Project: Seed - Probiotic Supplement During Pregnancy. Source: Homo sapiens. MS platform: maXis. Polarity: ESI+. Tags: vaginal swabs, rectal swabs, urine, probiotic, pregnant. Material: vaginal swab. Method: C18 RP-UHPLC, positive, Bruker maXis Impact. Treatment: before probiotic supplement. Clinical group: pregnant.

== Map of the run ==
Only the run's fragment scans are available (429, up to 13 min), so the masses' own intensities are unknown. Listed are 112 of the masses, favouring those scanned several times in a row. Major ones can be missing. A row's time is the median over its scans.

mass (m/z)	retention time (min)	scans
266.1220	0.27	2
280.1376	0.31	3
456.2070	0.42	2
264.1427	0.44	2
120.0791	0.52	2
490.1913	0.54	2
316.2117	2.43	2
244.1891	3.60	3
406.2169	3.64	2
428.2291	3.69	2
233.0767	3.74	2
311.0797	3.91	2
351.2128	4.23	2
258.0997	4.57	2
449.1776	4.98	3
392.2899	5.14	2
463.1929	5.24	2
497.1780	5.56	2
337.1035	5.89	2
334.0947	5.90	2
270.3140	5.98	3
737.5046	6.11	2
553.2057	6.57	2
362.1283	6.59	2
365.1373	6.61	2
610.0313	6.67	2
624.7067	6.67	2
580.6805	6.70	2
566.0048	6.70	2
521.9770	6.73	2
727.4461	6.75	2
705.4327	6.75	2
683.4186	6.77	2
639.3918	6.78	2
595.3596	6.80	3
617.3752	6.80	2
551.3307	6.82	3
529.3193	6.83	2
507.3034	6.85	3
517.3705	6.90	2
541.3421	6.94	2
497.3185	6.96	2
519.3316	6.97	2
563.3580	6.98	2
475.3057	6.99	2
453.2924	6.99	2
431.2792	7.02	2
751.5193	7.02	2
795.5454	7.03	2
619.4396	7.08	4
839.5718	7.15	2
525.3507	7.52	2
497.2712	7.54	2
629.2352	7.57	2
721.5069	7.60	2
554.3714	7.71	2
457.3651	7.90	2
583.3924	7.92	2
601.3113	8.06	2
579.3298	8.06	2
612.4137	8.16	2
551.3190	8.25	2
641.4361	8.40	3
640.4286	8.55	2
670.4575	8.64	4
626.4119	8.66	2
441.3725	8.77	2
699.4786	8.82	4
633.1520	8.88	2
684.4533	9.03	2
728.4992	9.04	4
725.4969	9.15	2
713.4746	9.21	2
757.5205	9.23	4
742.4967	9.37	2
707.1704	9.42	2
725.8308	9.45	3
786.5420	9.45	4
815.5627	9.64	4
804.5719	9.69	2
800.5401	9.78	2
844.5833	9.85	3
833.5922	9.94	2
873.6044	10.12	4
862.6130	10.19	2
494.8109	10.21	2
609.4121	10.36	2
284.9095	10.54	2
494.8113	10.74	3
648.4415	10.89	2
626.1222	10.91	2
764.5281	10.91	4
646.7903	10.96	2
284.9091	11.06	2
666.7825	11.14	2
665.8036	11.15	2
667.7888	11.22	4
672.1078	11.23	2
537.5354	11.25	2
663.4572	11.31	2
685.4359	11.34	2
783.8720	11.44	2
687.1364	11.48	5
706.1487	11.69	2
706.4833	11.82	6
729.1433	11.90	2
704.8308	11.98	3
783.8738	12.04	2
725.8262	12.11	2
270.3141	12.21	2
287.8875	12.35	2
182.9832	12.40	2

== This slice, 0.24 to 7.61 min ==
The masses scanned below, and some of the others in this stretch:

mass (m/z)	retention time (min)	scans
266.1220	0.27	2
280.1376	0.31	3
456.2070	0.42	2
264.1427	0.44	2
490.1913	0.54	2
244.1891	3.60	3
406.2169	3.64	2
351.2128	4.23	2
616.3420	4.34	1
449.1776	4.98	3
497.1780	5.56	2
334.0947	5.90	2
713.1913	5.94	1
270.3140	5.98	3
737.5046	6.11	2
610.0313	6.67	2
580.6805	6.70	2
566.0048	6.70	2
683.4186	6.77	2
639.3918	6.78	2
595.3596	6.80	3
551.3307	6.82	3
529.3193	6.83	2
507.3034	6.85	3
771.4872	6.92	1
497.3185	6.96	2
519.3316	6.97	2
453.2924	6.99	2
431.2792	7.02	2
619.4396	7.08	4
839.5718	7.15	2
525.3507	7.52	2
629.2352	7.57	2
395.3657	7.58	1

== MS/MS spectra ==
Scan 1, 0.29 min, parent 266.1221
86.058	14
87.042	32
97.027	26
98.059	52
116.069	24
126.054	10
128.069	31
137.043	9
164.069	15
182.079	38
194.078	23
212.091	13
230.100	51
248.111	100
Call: Ion formula probably C10H20NO7+.
Annotated peaks: 97.027: C5H5O2+; 98.059: C5H8NO+; 116.069: C5H10NO2+; 126.054: C6H8NO2+; 137.043: C4H9O5+; 164.069: C9H10NO2+; 212.091: C10H14NO4+ loss of 3 H2O; 230.100: C10H16NO5+ loss of 2 H2O; 248.111: C10H18NO6+ loss of H2O

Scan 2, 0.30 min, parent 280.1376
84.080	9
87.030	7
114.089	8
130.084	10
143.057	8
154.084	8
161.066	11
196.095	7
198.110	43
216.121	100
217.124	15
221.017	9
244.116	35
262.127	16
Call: Ion C11H22NO7+, likely [M+H]+ of C11H21NO7; structure open. Class: Carboxylic acids and derivatives.
Annotated peaks: 84.080: C5H10N+; 198.110: C10H16NO3+; 216.121: C10H18NO4+ loss of CH2O2 + H2O; 244.116: C11H18NO5+ loss of 2 H2O; 262.127: C11H20NO6+ loss of H2O
Possible structures for C11H21NO7 [M+H]+ (probability): CC(C)C(NCC(=O)C(O)C(O)C(O)CO)C(=O)O 22%; N-(1-Deoxy-1-fructosyl)valine, CC(C)C(NCC1(O)OC(CO)C(O)C1O)C(=O)O 20%; N-(1-deoxy-fructopyranos-1-yl)-valine betaine, CC(C)C(NCC1(O)OCC(O)C(O)C1O)C(=O)O 19%; CC(C)C(NC(C=O)C(O)C(O)C(O)CO)C(=O)O 8%; something else 31%

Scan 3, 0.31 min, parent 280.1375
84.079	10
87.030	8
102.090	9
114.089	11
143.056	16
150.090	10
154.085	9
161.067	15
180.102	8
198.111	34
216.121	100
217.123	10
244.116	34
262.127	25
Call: Ion C11H22NO7+, likely [M+H]+ of C11H21NO7; structure open. Class: Carboxylic acids and derivatives.
Annotated peaks: 84.079: C5H10N+; 102.090: C5H12NO+; 150.090: C9H12NO+; 154.085: C8H12NO2+; 180.102: C10H14NO2+; 198.111: C10H16NO3+; 216.121: C10H18NO4+ loss of CH2O2 + H2O; 244.116: C11H18NO5+ loss of 2 H2O; 262.127: C11H20NO6+ loss of H2O
Possible structures for C11H21NO7 [M+H]+ (probability): CC(C)C(NCC(=O)C(O)C(O)C(O)CO)C(=O)O 22%; N-(1-Deoxy-1-fructosyl)valine, CC(C)C(NCC1(O)OC(CO)C(O)C1O)C(=O)O 20%; N-(1-deoxy-fructopyranos-1-yl)-valine betaine, CC(C)C(NCC1(O)OCC(O)C(O)C1O)C(=O)O 19%; CC(C)C(NC(C=O)C(O)C(O)C(O)CO)C(=O)O 8%; something else 31%

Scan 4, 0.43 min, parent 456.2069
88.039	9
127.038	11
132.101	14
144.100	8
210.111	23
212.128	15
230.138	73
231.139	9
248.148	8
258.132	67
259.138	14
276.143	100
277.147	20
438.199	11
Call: Ion C18H34NO12+, likely [M+H]+ of C18H33NO12; structure open.
Annotated peaks: 88.039: C3H6NO2+; 127.038: C6H7O3+; 132.101: C6H14NO2+; 210.111: C11H16NO3+; 212.128: C11H18NO3+; 230.138: C11H20NO4+; 248.148: C11H22NO5+; 258.132: C12H20NO5+; 276.143: C12H22NO6+; 438.199: C18H32NO11+ loss of H2O
Possible structures for C18H33NO12 [M+H]+ (probability): CC(C)CC(NCC1(O)OCC(O)C(OC2OC(CO)C(O)C(O)C2O)C1O)C(=O)O 23%; CC(C)CC(NCC1(O)OC(CO)C(OC2OC(CO)C(O)C(O)C2O)C1O)C(=O)O 13%; something else 64%

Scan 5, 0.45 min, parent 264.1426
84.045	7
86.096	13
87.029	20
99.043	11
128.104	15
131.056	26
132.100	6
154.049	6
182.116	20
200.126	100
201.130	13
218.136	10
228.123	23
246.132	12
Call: Ion C11H22NO6+, likely [M+H]+ of C11H21NO6; structure open. Class: Carboxylic acids and derivatives.
Annotated peaks: 84.045: C4H6NO+; 86.096: C5H12N+; 99.043: C5H7O2+; 200.126: C10H18NO3+ loss of CH2O2 + H2O; 228.123: C11H18NO4+ loss of 2 H2O; 246.132: C11H20NO5+ loss of H2O
Possible structures for C11H21NO6 [M+H]+ (probability): CC(C)CC(NCC(=O)C(O)C(O)CO)C(=O)O 19%; CC(C)CC(NCC1(O)OCC(O)C1O)C(=O)O (in silico) 16%; something else 65%

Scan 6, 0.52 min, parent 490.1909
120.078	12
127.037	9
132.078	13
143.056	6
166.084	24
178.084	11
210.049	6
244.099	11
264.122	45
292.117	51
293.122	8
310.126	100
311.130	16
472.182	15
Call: Ion C21H32NO12+, likely [M+H]+ of C21H31NO12; structure open. Class: Carboxylic acids and derivatives.
Annotated peaks: 244.099: C14H14NO3+; 264.122: C14H18NO4+; 292.117: C15H18NO5+; 472.182: C21H30NO11+ loss of H2O
Possible structures for C21H31NO12 [M+H]+ (probability): O=C(O)C(Cc1ccccc1)NCC1(O)OCC(O)C(OC2OC(CO)C(O)C(O)C2O)C1O 24%; O=C(O)C(Cc1ccccc1)NCC1(O)OC(CO)C(OC2OC(CO)C(O)C(O)C2O)C1O (in silico) 6%; something else 70%

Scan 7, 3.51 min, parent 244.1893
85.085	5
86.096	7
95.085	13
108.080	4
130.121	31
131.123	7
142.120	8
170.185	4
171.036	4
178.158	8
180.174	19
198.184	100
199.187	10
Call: Ion C13H26NO3+, likely [M+H]+ of C13H25NO3; structure open. Class: Carboxylic acids and derivatives.
Annotated peaks: 86.096: C5H12N+; 95.085: C7H11+; 108.080: C7H10N+; 130.121: C7H16NO+; 178.158: C12H20N+; 180.174: C12H22N+ loss of CH2O2 + H2O; 198.184: C12H24NO+ loss of CH2O2

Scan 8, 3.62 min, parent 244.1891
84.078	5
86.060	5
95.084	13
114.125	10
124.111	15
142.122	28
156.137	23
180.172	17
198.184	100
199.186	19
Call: Ion C13H26NO3+, likely [M+H]+ of C13H25NO3; structure open. Class: Carboxylic acids and derivatives.
Annotated peaks: 86.060: C4H8NO+; 124.111: C8H14N+; 142.122: C8H16NO+; 156.137: C9H18NO+ loss of C4H8O2; 198.184: C12H24NO+ loss of CH2O2

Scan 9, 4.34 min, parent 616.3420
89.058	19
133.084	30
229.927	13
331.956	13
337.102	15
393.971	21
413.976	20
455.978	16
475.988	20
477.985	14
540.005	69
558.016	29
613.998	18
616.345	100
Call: By mass alone: 89.058 C4H9O2+.

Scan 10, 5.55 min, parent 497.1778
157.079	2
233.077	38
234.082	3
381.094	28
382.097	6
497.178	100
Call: Ion C25H30NaO9+, likely [M+Na]+ of C25H30O9; structure open. Class: Benzene and substituted derivatives.
Annotated peaks: 233.077: C11H14NaO4+; 381.094: C19H18NaO7+; 497.178: C25H30NaO9+ (precursor)

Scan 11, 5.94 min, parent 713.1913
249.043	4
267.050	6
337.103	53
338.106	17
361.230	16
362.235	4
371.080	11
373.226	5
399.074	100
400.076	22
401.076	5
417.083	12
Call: Candidate ion formulas, none certain: C23H41N2O21S+ 0.16.

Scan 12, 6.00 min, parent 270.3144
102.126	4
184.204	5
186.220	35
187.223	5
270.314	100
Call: The ion is C18H40N+. Class: Organonitrogen compounds.
Annotated peaks: 186.220: C12H28N+ loss of C6H12; 270.314: C18H40N+ (precursor)

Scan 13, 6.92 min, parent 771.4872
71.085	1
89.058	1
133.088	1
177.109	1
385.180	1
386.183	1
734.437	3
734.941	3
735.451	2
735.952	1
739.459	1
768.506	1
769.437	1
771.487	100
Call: Precursor loses CH4O to 739.459. By mass alone: 89.058 C4H9O2+, 71.085 C5H11+.

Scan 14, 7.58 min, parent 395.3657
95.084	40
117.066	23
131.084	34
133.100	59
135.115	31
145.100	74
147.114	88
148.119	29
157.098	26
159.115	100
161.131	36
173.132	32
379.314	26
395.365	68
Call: Ion formula probably C29H47+. This scan alone may not settle the call.

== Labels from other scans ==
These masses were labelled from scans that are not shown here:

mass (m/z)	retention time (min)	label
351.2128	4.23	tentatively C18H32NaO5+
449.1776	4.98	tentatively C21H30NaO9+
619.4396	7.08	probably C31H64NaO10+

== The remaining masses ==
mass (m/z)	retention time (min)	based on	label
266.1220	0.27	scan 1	tentatively C10H20NO7+
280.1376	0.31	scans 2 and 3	probably C11H21NO7 [M+H]+
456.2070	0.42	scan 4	probably C18H33NO12 [M+H]+
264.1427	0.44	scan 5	probably C11H21NO6 [M+H]+
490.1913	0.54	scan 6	probably C21H31NO12 [M+H]+
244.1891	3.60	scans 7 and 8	probably C13H25NO3 [M+H]+
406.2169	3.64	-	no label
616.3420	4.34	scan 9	no label
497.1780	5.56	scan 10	probably C25H30O9 [M+Na]+
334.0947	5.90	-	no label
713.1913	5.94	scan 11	no label
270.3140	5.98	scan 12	C18H40N+
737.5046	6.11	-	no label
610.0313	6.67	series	probably an ethoxylated polymer, in a series 44.026 Da apart in neutral mass
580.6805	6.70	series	probably an ethoxylated polymer, in a series 44.026 Da apart in neutral mass
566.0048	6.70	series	probably an ethoxylated polymer, in a series 44.026 Da apart in neutral mass
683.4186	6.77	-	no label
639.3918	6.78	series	probably an ethoxylated polymer, in a series 44.026 Da apart in neutral mass
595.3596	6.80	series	probably an ethoxylated polymer, in a series 44.026 Da apart in neutral mass
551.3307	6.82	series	probably an ethoxylated polymer, in a series 44.026 Da apart in neutral mass
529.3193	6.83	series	probably an ethoxylated polymer, in a series 44.026 Da apart in neutral mass
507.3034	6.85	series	probably an ethoxylated polymer, in a series 44.026 Da apart in neutral mass
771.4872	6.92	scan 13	no label
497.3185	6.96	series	probably an ethoxylated polymer, in a series 44.026 Da apart in neutral mass
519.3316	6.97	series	probably an ethoxylated polymer, in a series 44.026 Da apart in neutral mass
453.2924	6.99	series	probably an ethoxylated polymer, in a series 44.026 Da apart in neutral mass
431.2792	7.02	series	probably an ethoxylated polymer, in a series 44.026 Da apart in neutral mass
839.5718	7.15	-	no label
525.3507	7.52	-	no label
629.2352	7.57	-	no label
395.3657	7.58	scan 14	tentatively C29H47+